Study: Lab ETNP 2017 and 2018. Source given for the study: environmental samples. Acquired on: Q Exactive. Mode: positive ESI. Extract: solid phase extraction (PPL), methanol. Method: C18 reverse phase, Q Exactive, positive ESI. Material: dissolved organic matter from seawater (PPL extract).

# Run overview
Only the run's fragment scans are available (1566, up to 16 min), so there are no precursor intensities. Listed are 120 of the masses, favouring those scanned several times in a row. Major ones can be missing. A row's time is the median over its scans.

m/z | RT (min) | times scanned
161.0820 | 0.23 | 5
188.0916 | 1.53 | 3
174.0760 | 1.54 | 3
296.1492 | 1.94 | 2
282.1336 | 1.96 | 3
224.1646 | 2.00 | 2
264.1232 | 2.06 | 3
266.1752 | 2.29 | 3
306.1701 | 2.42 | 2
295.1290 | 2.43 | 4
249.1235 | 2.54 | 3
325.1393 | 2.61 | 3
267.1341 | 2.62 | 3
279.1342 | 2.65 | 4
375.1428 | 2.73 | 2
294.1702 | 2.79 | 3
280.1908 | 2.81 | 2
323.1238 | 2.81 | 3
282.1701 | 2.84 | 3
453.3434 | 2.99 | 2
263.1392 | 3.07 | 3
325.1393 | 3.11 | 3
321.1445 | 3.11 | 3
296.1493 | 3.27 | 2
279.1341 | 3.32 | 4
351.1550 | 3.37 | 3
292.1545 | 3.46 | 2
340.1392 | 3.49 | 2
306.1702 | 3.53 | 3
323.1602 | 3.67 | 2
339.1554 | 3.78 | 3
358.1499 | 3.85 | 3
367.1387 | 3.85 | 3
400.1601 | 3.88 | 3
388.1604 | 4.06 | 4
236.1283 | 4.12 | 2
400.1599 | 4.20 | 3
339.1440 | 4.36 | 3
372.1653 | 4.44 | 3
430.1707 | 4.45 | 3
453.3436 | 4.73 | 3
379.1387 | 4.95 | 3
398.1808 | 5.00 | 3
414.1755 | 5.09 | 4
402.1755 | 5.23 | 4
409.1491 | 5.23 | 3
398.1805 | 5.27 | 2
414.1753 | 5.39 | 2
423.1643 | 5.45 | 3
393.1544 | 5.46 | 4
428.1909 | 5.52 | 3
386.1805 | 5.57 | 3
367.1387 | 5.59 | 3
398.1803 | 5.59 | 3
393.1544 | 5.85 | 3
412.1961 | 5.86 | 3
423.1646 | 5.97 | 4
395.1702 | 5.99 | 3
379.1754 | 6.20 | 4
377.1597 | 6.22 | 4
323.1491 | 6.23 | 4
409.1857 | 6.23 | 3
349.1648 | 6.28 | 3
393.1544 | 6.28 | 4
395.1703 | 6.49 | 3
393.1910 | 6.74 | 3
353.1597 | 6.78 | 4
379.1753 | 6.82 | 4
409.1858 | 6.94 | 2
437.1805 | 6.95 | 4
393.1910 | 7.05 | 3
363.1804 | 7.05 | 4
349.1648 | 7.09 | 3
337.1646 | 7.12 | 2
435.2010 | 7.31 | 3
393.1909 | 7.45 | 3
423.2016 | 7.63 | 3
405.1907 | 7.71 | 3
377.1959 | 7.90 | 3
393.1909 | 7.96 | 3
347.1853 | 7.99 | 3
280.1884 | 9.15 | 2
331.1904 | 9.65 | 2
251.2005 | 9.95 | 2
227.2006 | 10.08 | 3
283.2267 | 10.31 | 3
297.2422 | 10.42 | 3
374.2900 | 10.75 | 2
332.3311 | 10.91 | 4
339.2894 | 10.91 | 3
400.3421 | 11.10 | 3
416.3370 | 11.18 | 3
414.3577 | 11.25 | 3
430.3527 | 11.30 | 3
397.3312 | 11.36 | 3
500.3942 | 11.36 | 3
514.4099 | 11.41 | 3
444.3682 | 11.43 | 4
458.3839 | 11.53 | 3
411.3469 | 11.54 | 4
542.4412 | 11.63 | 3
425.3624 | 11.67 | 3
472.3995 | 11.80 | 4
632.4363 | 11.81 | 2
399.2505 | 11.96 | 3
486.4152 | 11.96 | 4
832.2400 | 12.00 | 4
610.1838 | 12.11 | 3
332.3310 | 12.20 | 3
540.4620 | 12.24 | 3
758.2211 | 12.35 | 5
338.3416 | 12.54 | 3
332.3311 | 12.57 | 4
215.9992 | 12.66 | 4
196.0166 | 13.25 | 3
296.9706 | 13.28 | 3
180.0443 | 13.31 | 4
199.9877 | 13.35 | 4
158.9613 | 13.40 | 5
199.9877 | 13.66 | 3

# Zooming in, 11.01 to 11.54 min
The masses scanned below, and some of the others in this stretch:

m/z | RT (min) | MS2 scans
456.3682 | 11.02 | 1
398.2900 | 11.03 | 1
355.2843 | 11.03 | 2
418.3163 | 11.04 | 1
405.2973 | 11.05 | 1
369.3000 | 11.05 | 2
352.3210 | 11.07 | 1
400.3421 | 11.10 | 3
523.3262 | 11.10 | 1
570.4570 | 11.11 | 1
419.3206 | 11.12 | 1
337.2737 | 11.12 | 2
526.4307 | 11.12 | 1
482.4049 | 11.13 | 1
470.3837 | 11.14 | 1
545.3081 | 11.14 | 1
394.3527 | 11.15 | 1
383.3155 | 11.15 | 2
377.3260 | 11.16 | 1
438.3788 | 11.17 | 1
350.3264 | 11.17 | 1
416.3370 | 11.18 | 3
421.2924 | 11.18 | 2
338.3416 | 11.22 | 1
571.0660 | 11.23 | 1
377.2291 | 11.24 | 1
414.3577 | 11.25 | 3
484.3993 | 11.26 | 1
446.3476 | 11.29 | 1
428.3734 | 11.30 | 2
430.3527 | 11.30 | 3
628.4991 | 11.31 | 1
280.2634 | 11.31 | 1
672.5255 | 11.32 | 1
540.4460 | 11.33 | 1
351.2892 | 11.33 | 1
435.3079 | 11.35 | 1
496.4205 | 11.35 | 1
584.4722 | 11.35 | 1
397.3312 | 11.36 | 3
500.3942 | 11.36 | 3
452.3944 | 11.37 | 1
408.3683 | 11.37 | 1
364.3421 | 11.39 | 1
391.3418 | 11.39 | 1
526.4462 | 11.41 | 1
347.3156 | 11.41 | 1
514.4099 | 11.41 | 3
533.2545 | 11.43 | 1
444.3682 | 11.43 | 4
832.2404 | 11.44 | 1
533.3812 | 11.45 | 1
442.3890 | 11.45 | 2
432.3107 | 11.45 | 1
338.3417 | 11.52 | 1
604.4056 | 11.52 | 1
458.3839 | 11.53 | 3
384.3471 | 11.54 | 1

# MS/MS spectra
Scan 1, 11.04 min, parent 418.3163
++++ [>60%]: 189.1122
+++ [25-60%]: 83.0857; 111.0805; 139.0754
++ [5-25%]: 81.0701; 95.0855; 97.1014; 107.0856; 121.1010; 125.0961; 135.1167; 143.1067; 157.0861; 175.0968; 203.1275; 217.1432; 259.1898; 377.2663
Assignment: Likely formula C22H40O6 ([M+NH4]+, ion C22H44NO6+).
Assigned peaks: 259.1898 C14H27O4+ | 217.1432 C11H21O4+ | 203.1275 C10H19O4+ | 189.1122 C9H17O4+ | 175.0968 C8H15O4+ | 157.0861 C8H13O3+ | 143.1067 C8H15O2+ | 139.0754 C8H11O2+ | 135.1167 C10H15+ | 125.0961 C8H13O+ | 121.1010 C9H13+ | 111.0805 C7H11O+ | 107.0856 C8H11+ | 97.1014 C7H13+ | 95.0855 C7H11+ | 83.0857 C6H11+ | 81.0701 C6H9+

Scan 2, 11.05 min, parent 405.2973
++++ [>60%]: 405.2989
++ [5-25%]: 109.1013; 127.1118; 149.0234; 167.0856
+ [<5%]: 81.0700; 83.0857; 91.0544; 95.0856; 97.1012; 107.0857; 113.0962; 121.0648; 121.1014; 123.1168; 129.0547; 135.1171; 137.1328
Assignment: The ion is C23H42NaO4+. Another ion of the same compound would help confirm this.
Assigned peaks: 405.2989 precursor | 137.1328 C10H17+ | 135.1171 C10H15+ | 129.0547 C6H9O3+ | 127.1118 C8H15O+ | 123.1168 C9H15+ | 121.1014 C9H13+ | 121.0648 C8H9O+ | 113.0962 C7H13O+ | 109.1013 C8H13+ | 107.0857 C8H11+ | 97.1012 C7H13+ | 95.0856 C7H11+ | 91.0544 C7H7+ | 83.0857 C6H11+ | 81.0700 C6H9+

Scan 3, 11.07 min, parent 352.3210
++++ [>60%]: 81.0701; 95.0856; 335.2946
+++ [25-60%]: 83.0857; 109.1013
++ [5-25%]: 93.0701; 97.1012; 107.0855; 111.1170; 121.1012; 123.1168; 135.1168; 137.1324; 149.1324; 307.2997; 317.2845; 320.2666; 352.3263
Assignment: A weak lead: FA 22:3, C22H38O2, [M+NH4]+.
Assigned peaks: 335.2946 C22H39O2+ | 317.2845 C22H37O+ | 307.2997 C21H39O+ | 149.1324 C11H17+ | 137.1324 C10H17+ | 135.1168 C10H15+ | 123.1168 C9H15+ | 121.1012 C9H13+ | 111.1170 C8H15+ | 109.1013 C8H13+ | 107.0855 C8H11+ | 97.1012 C7H13+ | 95.0856 C7H11+ | 93.0701 C7H9+ | 83.0857 C6H11+ | 81.0701 C6H9+

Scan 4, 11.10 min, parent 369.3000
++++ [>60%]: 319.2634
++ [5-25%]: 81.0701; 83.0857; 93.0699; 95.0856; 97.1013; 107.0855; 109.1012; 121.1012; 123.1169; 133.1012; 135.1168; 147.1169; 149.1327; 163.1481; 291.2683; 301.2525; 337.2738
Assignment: Likely formula C22H40O4 ([M+H]+, ion C22H41O4+).
Assigned peaks: 337.2738 C21H37O3+ | 319.2634 C21H35O2+ | 301.2525 C21H33O+ | 291.2683 C20H35O+ | 163.1481 C12H19+ | 149.1327 C11H17+ | 147.1169 C11H15+ | 135.1168 C10H15+ | 133.1012 C10H13+ | 123.1169 C9H15+ | 121.1012 C9H13+ | 109.1012 C8H13+ | 107.0855 C8H11+ | 97.1013 C7H13+ | 95.0856 C7H11+ | 93.0699 C7H9+ | 83.0857 C6H11+ | 81.0701 C6H9+

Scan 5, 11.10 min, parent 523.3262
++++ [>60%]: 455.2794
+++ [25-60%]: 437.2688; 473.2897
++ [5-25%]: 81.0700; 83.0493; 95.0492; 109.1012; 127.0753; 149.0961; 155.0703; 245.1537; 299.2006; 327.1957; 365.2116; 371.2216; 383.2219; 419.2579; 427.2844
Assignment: Likely formula C29H46O8 ([M+H]+, ion C29H47O8+).
Assigned peaks: 473.2897 C28H41O6+ | 455.2794 C28H39O5+ | 437.2688 C28H37O4+ | 427.2844 C27H39O4+ | 419.2579 C28H35O3+ | 299.2006 C20H27O2+ | 245.1537 C16H21O2+ | 155.0703 C8H11O3+ | 149.0961 C10H13O+ | 127.0753 C7H11O2+ | 109.1012 C8H13+ | 95.0492 C6H7O+ | 83.0493 C5H7O+ | 81.0700 C6H9+

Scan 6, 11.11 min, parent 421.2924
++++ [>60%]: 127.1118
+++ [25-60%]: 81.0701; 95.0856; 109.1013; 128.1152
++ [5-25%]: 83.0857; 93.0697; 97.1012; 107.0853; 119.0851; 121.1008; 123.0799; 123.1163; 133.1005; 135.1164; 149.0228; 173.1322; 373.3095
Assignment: Tentative composition C23H42NaO5+. Another ion of the same compound would help confirm this.
Assigned peaks: 173.1322 C13H17+ | 135.1164 C10H15+ | 133.1005 C10H13+ | 127.1118 C8H15O+ | 123.1163 C9H15+ | 123.0799 C8H11O+ | 121.1008 C9H13+ | 119.0851 C9H11+ | 109.1013 C8H13+ | 107.0853 C8H11+ | 97.1012 C7H13+ | 95.0856 C7H11+ | 93.0697 C7H9+ | 83.0857 C6H11+ | 81.0701 C6H9+

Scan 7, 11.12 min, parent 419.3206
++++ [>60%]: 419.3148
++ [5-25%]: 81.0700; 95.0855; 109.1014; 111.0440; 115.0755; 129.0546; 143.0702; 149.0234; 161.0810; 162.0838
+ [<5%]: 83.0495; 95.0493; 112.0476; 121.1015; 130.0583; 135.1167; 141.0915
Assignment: Fragments with one fitting formula: 161.0810 C7H13O4+, 143.0702 C7H11O3+, 141.0915 C8H13O2+, 135.1167 C10H15+, 129.0546 C6H9O3+, 121.1015 C9H13+, 115.0755 C6H11O2+, 111.0440 C6H7O2+, 109.1014 C8H13+, 95.0855 C7H11+, 95.0493 C6H7O+, 83.0495 C5H7O+, 81.0700 C6H9+.

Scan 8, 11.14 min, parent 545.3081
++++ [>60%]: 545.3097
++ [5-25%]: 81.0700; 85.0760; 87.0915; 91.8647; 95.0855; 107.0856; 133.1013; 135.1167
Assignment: Elutes with scan 5, and together they fit one molecule, C29H46O8, as [M+H]+ there and [M+Na]+ here. The ion is then C29H46NaO8+.
Assigned peaks: 545.3097 precursor | 135.1167 C10H15+ | 133.1013 C10H13+ | 107.0856 C8H11+ | 95.0855 C7H11+ | 81.0700 C6H9+

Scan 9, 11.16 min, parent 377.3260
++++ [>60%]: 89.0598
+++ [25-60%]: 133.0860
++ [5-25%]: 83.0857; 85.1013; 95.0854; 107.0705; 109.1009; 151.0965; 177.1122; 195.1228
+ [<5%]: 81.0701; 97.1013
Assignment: [M+H]+ of C21H44O5; a weak lead is 2-[2-[2-(2-tridecoxyethoxy)ethoxy]ethoxy]ethanol, CCCCCCCCCCCCCOCCOCCOCCOCCO or something close to it.
Assigned peaks: 195.1228 C8H19O5+ | 151.0965 C6H15O4+ | 109.1009 C8H13+ | 107.0705 C4H11O3+ | 97.1013 C7H13+ | 95.0854 C7H11+ | 85.1013 C6H13+ | 83.0857 C6H11+ | 81.0701 C6H9+

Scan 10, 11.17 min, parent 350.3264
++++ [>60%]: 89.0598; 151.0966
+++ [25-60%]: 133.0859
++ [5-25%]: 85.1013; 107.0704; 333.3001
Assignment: [M+NH4]+ of C19H40O4; a weak lead is 2-[2-(2-tridecoxyethoxy)ethoxy]ethanol, CCCCCCCCCCCCCOCCOCCOCCO or something close to it. Class: Organooxygen compounds.
Assigned peaks: 333.3001 C19H41O4+ | 151.0966 C6H15O4+ | 107.0704 C4H11O3+ | 85.1013 C6H13+

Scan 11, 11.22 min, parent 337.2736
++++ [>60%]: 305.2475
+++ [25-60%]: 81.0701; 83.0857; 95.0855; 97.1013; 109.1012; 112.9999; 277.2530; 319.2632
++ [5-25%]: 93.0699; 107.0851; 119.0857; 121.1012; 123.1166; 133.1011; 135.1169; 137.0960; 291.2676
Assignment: The ion is C21H37O3+.
Assigned peaks: 319.2632 C21H35O2+ | 305.2475 C20H33O2+ | 291.2676 C20H35O+ | 277.2530 C19H33O+ | 137.0960 C9H13O+ | 135.1169 C10H15+ | 133.1011 C10H13+ | 123.1166 C9H15+ | 121.1012 C9H13+ | 119.0857 C9H11+ | 109.1012 C8H13+ | 107.0851 C8H11+ | 97.1013 C7H13+ | 95.0855 C7H11+ | 93.0699 C7H9+ | 83.0857 C6H11+ | 81.0701 C6H9+

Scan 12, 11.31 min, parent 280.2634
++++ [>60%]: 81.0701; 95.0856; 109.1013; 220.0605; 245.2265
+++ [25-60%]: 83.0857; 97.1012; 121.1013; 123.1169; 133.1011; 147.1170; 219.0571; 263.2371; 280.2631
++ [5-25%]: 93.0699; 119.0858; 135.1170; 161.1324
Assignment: The ion is C18H34NO+.
Assigned peaks: 280.2631 precursor | 263.2371 C18H31O+ | 245.2265 C18H29+ | 147.1170 C11H15+ | 135.1170 C10H15+ | 133.1011 C10H13+ | 123.1169 C9H15+ | 121.1013 C9H13+ | 119.0858 C9H11+ | 109.1013 C8H13+ | 97.1012 C7H13+ | 95.0856 C7H11+ | 93.0699 C7H9+ | 83.0857 C6H11+ | 81.0701 C6H9+

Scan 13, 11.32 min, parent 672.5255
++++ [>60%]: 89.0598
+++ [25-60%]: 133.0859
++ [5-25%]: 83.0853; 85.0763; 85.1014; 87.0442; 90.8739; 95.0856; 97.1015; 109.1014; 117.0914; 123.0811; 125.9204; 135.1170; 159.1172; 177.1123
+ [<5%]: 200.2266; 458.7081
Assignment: [M+NH4]+ of C34H70O11; a weak lead is CCCCCCCCCCCCCCOCCOCCOCCOCCOCCOCCOCCOCCOCCOCCO or something close to it. Class: Organooxygen compounds.
Assigned peaks: 177.1123 C8H17O4+ | 159.1172 C12H15+ | 135.1170 C10H15+ | 133.0859 C6H13O3+ | 123.0811 C8H11O+ | 117.0914 C6H13O2+ | 109.1014 C8H13+ | 97.1015 C7H13+ | 95.0856 C7H11+ | 89.0598 C4H9O2+ | 87.0442 C4H7O2+ | 85.1014 C6H13+ | 83.0853 C6H11+

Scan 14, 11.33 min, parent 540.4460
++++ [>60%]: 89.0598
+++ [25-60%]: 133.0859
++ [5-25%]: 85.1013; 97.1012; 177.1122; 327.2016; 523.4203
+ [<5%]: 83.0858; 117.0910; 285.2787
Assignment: [M+NH4]+ of C28H58O8; a weak lead is CCCCCCCCCCCCCCOCCOCCOCCOCCOCCOCCOCCO or something close to it.
Assigned peaks: 523.4203 C28H59O8+ | 327.2016 C14H31O8+ | 285.2787 C18H37O2+ | 117.0910 C6H13O2+ | 97.1012 C7H13+ | 85.1013 C6H13+ | 83.0858 C6H11+

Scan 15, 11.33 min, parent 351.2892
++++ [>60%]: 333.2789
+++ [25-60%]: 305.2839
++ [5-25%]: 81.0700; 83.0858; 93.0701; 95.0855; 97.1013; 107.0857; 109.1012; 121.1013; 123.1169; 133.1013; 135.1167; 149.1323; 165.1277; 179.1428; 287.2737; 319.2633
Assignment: The ion is C22H39O3+.
Assigned peaks: 333.2789 C22H37O2+ | 319.2633 C21H35O2+ | 305.2839 C21H37O+ | 287.2737 C21H35+ | 179.1428 C12H19O+ | 165.1277 C11H17O+ | 149.1323 C11H17+ | 135.1167 C10H15+ | 133.1013 C10H13+ | 123.1169 C9H15+ | 121.1013 C9H13+ | 109.1012 C8H13+ | 107.0857 C8H11+ | 97.1013 C7H13+ | 95.0855 C7H11+ | 93.0701 C7H9+ | 83.0858 C6H11+ | 81.0700 C6H9+

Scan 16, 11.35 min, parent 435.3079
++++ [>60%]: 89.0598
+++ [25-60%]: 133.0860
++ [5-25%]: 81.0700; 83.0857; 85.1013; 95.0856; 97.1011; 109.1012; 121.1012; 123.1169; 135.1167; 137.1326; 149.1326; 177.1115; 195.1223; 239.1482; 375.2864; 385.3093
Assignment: Fragments with one fitting formula: 149.1326 C11H17+, 137.1326 C10H17+, 135.1167 C10H15+, 133.0860 C6H13O3+, 123.1169 C9H15+, 121.1012 C9H13+, 109.1012 C8H13+, 97.1011 C7H13+, 95.0856 C7H11+, 89.0598 C4H9O2+, 85.1013 C6H13+, 83.0857 C6H11+, 81.0700 C6H9+. Tentative formulas, best first: C24H44NaO5+ 0.14.

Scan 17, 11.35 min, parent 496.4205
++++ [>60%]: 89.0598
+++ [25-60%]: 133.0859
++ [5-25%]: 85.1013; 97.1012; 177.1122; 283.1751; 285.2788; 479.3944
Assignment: [M+NH4]+ of C26H54O7; a weak lead is 3,6,9,12,15,18-Hexaoxadotriacontan-1-ol, CCCCCCCCCCCCCCOCCOCCOCCOCCOCCOCCO or something close to it.
Assigned peaks: 479.3944 C26H55O7+ | 283.1751 C12H27O7+ | 97.1012 C7H13+ | 85.1013 C6H13+

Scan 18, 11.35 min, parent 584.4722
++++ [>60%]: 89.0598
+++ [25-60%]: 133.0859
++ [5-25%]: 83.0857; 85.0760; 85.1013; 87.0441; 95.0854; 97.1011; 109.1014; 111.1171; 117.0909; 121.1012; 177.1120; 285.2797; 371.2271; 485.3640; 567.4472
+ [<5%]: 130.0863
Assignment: [M+NH4]+ of C30H62O9; a weak lead is CCCCCCCCCCCCCCOCCOCCOCCOCCOCCOCCOCCOCCO or something close to it.
Assigned peaks: 567.4472 C30H63O9+ | 371.2271 C16H35O9+ | 285.2797 C18H37O2+ | 177.1120 C8H17O4+ | 133.0859 C6H13O3+ | 121.1012 C9H13+ | 117.0909 C6H13O2+ | 111.1171 C8H15+ | 109.1014 C8H13+ | 97.1011 C7H13+ | 95.0854 C7H11+ | 89.0598 C4H9O2+ | 87.0441 C4H7O2+ | 85.1013 C6H13+ | 83.0857 C6H11+

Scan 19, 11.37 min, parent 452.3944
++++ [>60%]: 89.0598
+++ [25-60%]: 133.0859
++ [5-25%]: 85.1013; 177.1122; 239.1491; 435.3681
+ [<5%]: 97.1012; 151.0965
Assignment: Likely CCCCCCCCCCCCCCOCCOCCOCCOCCOCCO or a close isomer (C24H50O6, [M+NH4]+). Class: Organooxygen compounds.
Assigned peaks: 435.3681 C24H51O6+ | 239.1491 C10H23O6+ | 151.0965 C6H15O4+ | 97.1012 C7H13+ | 85.1013 C6H13+

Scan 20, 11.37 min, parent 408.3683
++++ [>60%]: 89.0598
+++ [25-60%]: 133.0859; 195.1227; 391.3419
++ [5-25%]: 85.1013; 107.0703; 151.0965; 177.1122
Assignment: [M+NH4]+ of C22H46O5; a weak lead is 2-[2-[2-(2-tetradecoxyethoxy)ethoxy]ethoxy]ethanol, CCCCCCCCCCCCCCOCCOCCOCCOCCO or something close to it.
Assigned peaks: 391.3419 C22H47O5+ | 195.1227 C8H19O5+ | 151.0965 C6H15O4+ | 107.0703 C4H11O3+ | 85.1013 C6H13+

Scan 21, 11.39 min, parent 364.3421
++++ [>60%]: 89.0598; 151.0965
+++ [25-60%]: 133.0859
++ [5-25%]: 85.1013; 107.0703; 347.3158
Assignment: [M+NH4]+ of C20H42O4; a weak lead is 2-[2-(2-tetradecoxyethoxy)ethoxy]ethanol, CCCCCCCCCCCCCCOCCOCCOCCO or something close to it.
Assigned peaks: 347.3158 C20H43O4+ | 151.0965 C6H15O4+ | 107.0703 C4H11O3+ | 85.1013 C6H13+

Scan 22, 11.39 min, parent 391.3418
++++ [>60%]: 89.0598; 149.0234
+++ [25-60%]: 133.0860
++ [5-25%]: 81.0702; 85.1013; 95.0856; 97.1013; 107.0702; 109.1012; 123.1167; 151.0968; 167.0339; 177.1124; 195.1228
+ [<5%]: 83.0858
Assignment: Elutes with scan 20, and together they fit one molecule, C22H46O5, as [M+NH4]+ there and [M+H]+ here. So this ion is probably C22H47O5+.
Assigned peaks: 195.1228 C8H19O5+ | 151.0968 C6H15O4+ | 123.1167 C9H15+ | 109.1012 C8H13+ | 107.0702 C4H11O3+ | 97.1013 C7H13+ | 95.0856 C7H11+ | 85.1013 C6H13+ | 83.0858 C6H11+ | 81.0702 C6H9+

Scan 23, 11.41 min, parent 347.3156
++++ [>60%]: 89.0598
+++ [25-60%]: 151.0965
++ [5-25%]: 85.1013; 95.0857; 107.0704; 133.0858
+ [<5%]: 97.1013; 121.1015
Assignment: Elutes with scan 21, and the two masses fit one molecule, C20H42O4, as [M+NH4]+ there and [M+H]+ here. Likely 2-[2-(2-tetradecoxyethoxy)ethoxy]ethanol, CCCCCCCCCCCCCCOCCOCCOCCO or a close isomer (C20H42O4, [M+H]+).
Assigned peaks: 151.0965 C6H15O4+ | 121.1015 C9H13+ | 107.0704 C4H11O3+ | 97.1013 C7H13+ | 95.0857 C7H11+ | 85.1013 C6H13+

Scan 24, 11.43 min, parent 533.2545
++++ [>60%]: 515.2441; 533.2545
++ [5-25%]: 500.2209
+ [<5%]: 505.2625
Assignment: Likely formula C33H32N4O3 ([M+H]+, ion C33H33N4O3+).
Assigned peaks: 533.2545 precursor | 515.2441 C33H31N4O2+ | 500.2209 C32H28N4O2+•

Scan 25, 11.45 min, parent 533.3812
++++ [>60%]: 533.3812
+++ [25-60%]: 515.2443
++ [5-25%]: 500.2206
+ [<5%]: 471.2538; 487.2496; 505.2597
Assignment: The ion is C30H54NaO6+. Another ion of the same compound would help confirm this.

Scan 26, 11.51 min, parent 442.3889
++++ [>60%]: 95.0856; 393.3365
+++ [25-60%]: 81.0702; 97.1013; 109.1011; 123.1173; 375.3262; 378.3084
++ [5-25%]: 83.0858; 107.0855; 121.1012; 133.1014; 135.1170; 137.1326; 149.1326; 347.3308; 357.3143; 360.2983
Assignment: A weak lead: FA 25:2;O2 methyl ester, C26H48O4, [M+NH4]+.
Assigned peaks: 393.3365 C25H45O3+ | 375.3262 C25H43O2+ | 357.3143 C25H41O+ | 347.3308 C24H43O+ | 149.1326 C11H17+ | 137.1326 C10H17+ | 135.1170 C10H15+ | 133.1014 C10H13+ | 123.1173 C9H15+ | 121.1012 C9H13+ | 109.1011 C8H13+ | 107.0855 C8H11+ | 97.1013 C7H13+ | 95.0856 C7H11+ | 83.0858 C6H11+ | 81.0702 C6H9+

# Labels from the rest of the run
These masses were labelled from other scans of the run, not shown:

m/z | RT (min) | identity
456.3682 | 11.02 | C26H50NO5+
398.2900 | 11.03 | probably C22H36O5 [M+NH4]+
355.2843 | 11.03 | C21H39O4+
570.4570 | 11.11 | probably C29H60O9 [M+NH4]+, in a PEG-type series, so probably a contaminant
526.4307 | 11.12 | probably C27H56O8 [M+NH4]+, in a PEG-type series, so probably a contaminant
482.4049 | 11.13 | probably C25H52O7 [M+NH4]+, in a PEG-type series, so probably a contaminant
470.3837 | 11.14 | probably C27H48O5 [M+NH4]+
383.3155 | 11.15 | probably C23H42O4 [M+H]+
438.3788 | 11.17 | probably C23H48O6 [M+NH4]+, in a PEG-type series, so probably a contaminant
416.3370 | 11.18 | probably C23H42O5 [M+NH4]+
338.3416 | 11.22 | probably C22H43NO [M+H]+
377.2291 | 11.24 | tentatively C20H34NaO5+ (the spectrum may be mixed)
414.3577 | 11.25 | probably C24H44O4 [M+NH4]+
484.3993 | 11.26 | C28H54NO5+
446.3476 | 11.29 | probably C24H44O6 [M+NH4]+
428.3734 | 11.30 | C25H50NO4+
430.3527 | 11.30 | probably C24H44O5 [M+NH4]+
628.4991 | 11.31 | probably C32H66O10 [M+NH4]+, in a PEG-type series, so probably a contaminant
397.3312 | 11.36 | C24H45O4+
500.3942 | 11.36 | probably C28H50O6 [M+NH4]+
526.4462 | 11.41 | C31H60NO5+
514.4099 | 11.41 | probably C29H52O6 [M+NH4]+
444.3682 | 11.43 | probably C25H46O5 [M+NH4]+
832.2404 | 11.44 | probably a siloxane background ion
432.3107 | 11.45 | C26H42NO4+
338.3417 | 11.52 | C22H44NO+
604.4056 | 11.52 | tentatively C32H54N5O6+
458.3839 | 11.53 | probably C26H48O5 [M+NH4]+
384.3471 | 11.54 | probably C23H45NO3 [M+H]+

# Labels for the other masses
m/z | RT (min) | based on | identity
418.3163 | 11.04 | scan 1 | probably C22H40O6 [M+NH4]+
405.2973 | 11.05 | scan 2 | probably C23H42NaO4+
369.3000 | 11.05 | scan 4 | probably C22H40O4 [M+H]+
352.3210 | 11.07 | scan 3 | tentatively FA 22:3, C22H38O2 [M+NH4]+
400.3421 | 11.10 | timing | probably [M+NH4]+ of the molecule that gives 383.3155 (C23H42O4)
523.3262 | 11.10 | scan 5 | probably C29H46O8 [M+H]+
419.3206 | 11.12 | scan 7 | no label
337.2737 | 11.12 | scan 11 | C21H37O3+
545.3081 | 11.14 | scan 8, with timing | probably [M+Na]+ of the molecule that gives 523.3262 (C29H46O8)
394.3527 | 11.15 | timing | probably [M+NH4]+ of the molecule that gives 377.3260 (C21H44O5), usually a lab contaminant
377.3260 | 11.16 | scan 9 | tentatively 2-[2-[2-(2-tridecoxyethoxy)ethoxy]ethoxy]ethanol or an isomer, C21H44O5 [M+H]+, usually a lab contaminant
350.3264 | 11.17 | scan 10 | tentatively 2-[2-(2-tridecoxyethoxy)ethoxy]ethanol or an isomer, C19H40O4 [M+NH4]+, usually a lab contaminant
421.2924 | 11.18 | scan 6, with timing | probably [M+Na]+ of the molecule that gives 416.3370 (C23H42O5)
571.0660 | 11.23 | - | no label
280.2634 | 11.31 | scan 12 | C18H34NO+
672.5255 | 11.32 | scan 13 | tentatively CCCCCCCCCCCCCCOCCOCCOCCOCCOCCOCCOCCOCCOCCOCCO or an isomer, C34H70O11 [M+NH4]+, usually a lab contaminant
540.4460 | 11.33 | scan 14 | tentatively CCCCCCCCCCCCCCOCCOCCOCCOCCOCCOCCOCCO or an isomer, C28H58O8 [M+NH4]+, usually a lab contaminant
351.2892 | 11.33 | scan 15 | C22H39O3+
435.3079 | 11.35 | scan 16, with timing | probably [M+Na]+ of the molecule that gives 430.3527 (C24H44O5)
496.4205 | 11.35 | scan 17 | tentatively 3,6,9,12,15,18-Hexaoxadotriacontan-1-ol or an isomer, C26H54O7 [M+NH4]+, usually a lab contaminant
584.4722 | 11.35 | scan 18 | tentatively CCCCCCCCCCCCCCOCCOCCOCCOCCOCCOCCOCCOCCO or an isomer, C30H62O9 [M+NH4]+, usually a lab contaminant
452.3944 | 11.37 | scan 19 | likely CCCCCCCCCCCCCCOCCOCCOCCOCCOCCO or an isomer, C24H50O6 [M+NH4]+, usually a lab contaminant
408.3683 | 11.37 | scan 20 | tentatively 2-[2-[2-(2-tetradecoxyethoxy)ethoxy]ethoxy]ethanol or an isomer, C22H46O5 [M+NH4]+, usually a lab contaminant
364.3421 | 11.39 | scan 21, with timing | probably [M+NH4]+ of the molecule that gives 347.3156 (likely 2-[2-(2-tetradecoxyethoxy)ethoxy]ethanol or an isomer), usually a lab contaminant
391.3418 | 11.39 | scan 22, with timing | probably [M+H]+ of the molecule that gives 408.3683 (C22H46O5), usually a lab contaminant
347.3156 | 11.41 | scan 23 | likely 2-[2-(2-tetradecoxyethoxy)ethoxy]ethanol or an isomer, C20H42O4 [M+H]+, usually a lab contaminant
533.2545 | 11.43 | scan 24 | probably C33H32N4O3 [M+H]+
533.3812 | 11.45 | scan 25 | probably C30H54NaO6+
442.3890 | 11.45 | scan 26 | tentatively FA 25:2;O2 methyl ester, C26H48O4 [M+NH4]+

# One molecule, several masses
- At 11.10 min, 2 masses probably come from one molecule, C29H46O8: 523.3262 [M+H]+ and 545.3081 [M+Na]+.
- At 11.15 min, 2 masses probably come from one molecule, C23H42O4: 383.3155 [M+H]+ and 400.3421 [M+NH4]+.
- At 11.16 min, 2 masses probably come from one molecule, tentatively 2-[2-[2-(2-tridecoxyethoxy)ethoxy]ethoxy]ethanol or an isomer (C21H44O5), usually a lab contaminant: 377.3260 [M+H]+ and 394.3527 [M+NH4]+.
- At 11.18 min, 2 masses probably come from one molecule, C23H42O5: 416.3370 [M+NH4]+ and 421.2924 [M+Na]+.
- At 11.30 min, 2 masses probably come from one molecule, C24H44O5: 430.3527 [M+NH4]+ and 435.3079 [M+Na]+.
- At 11.37 min, 2 masses probably come from one molecule, tentatively 2-[2-[2-(2-tetradecoxyethoxy)ethoxy]ethoxy]ethanol or an isomer (C22H46O5), usually a lab contaminant: 408.3683 [M+NH4]+ and 391.3418 [M+H]+.
- At 11.41 min, 2 masses probably come from one molecule, likely 2-[2-(2-tetradecoxyethoxy)ethoxy]ethanol or an isomer (C20H42O4), usually a lab contaminant: 347.3156 [M+H]+ and 364.3421 [M+NH4]+.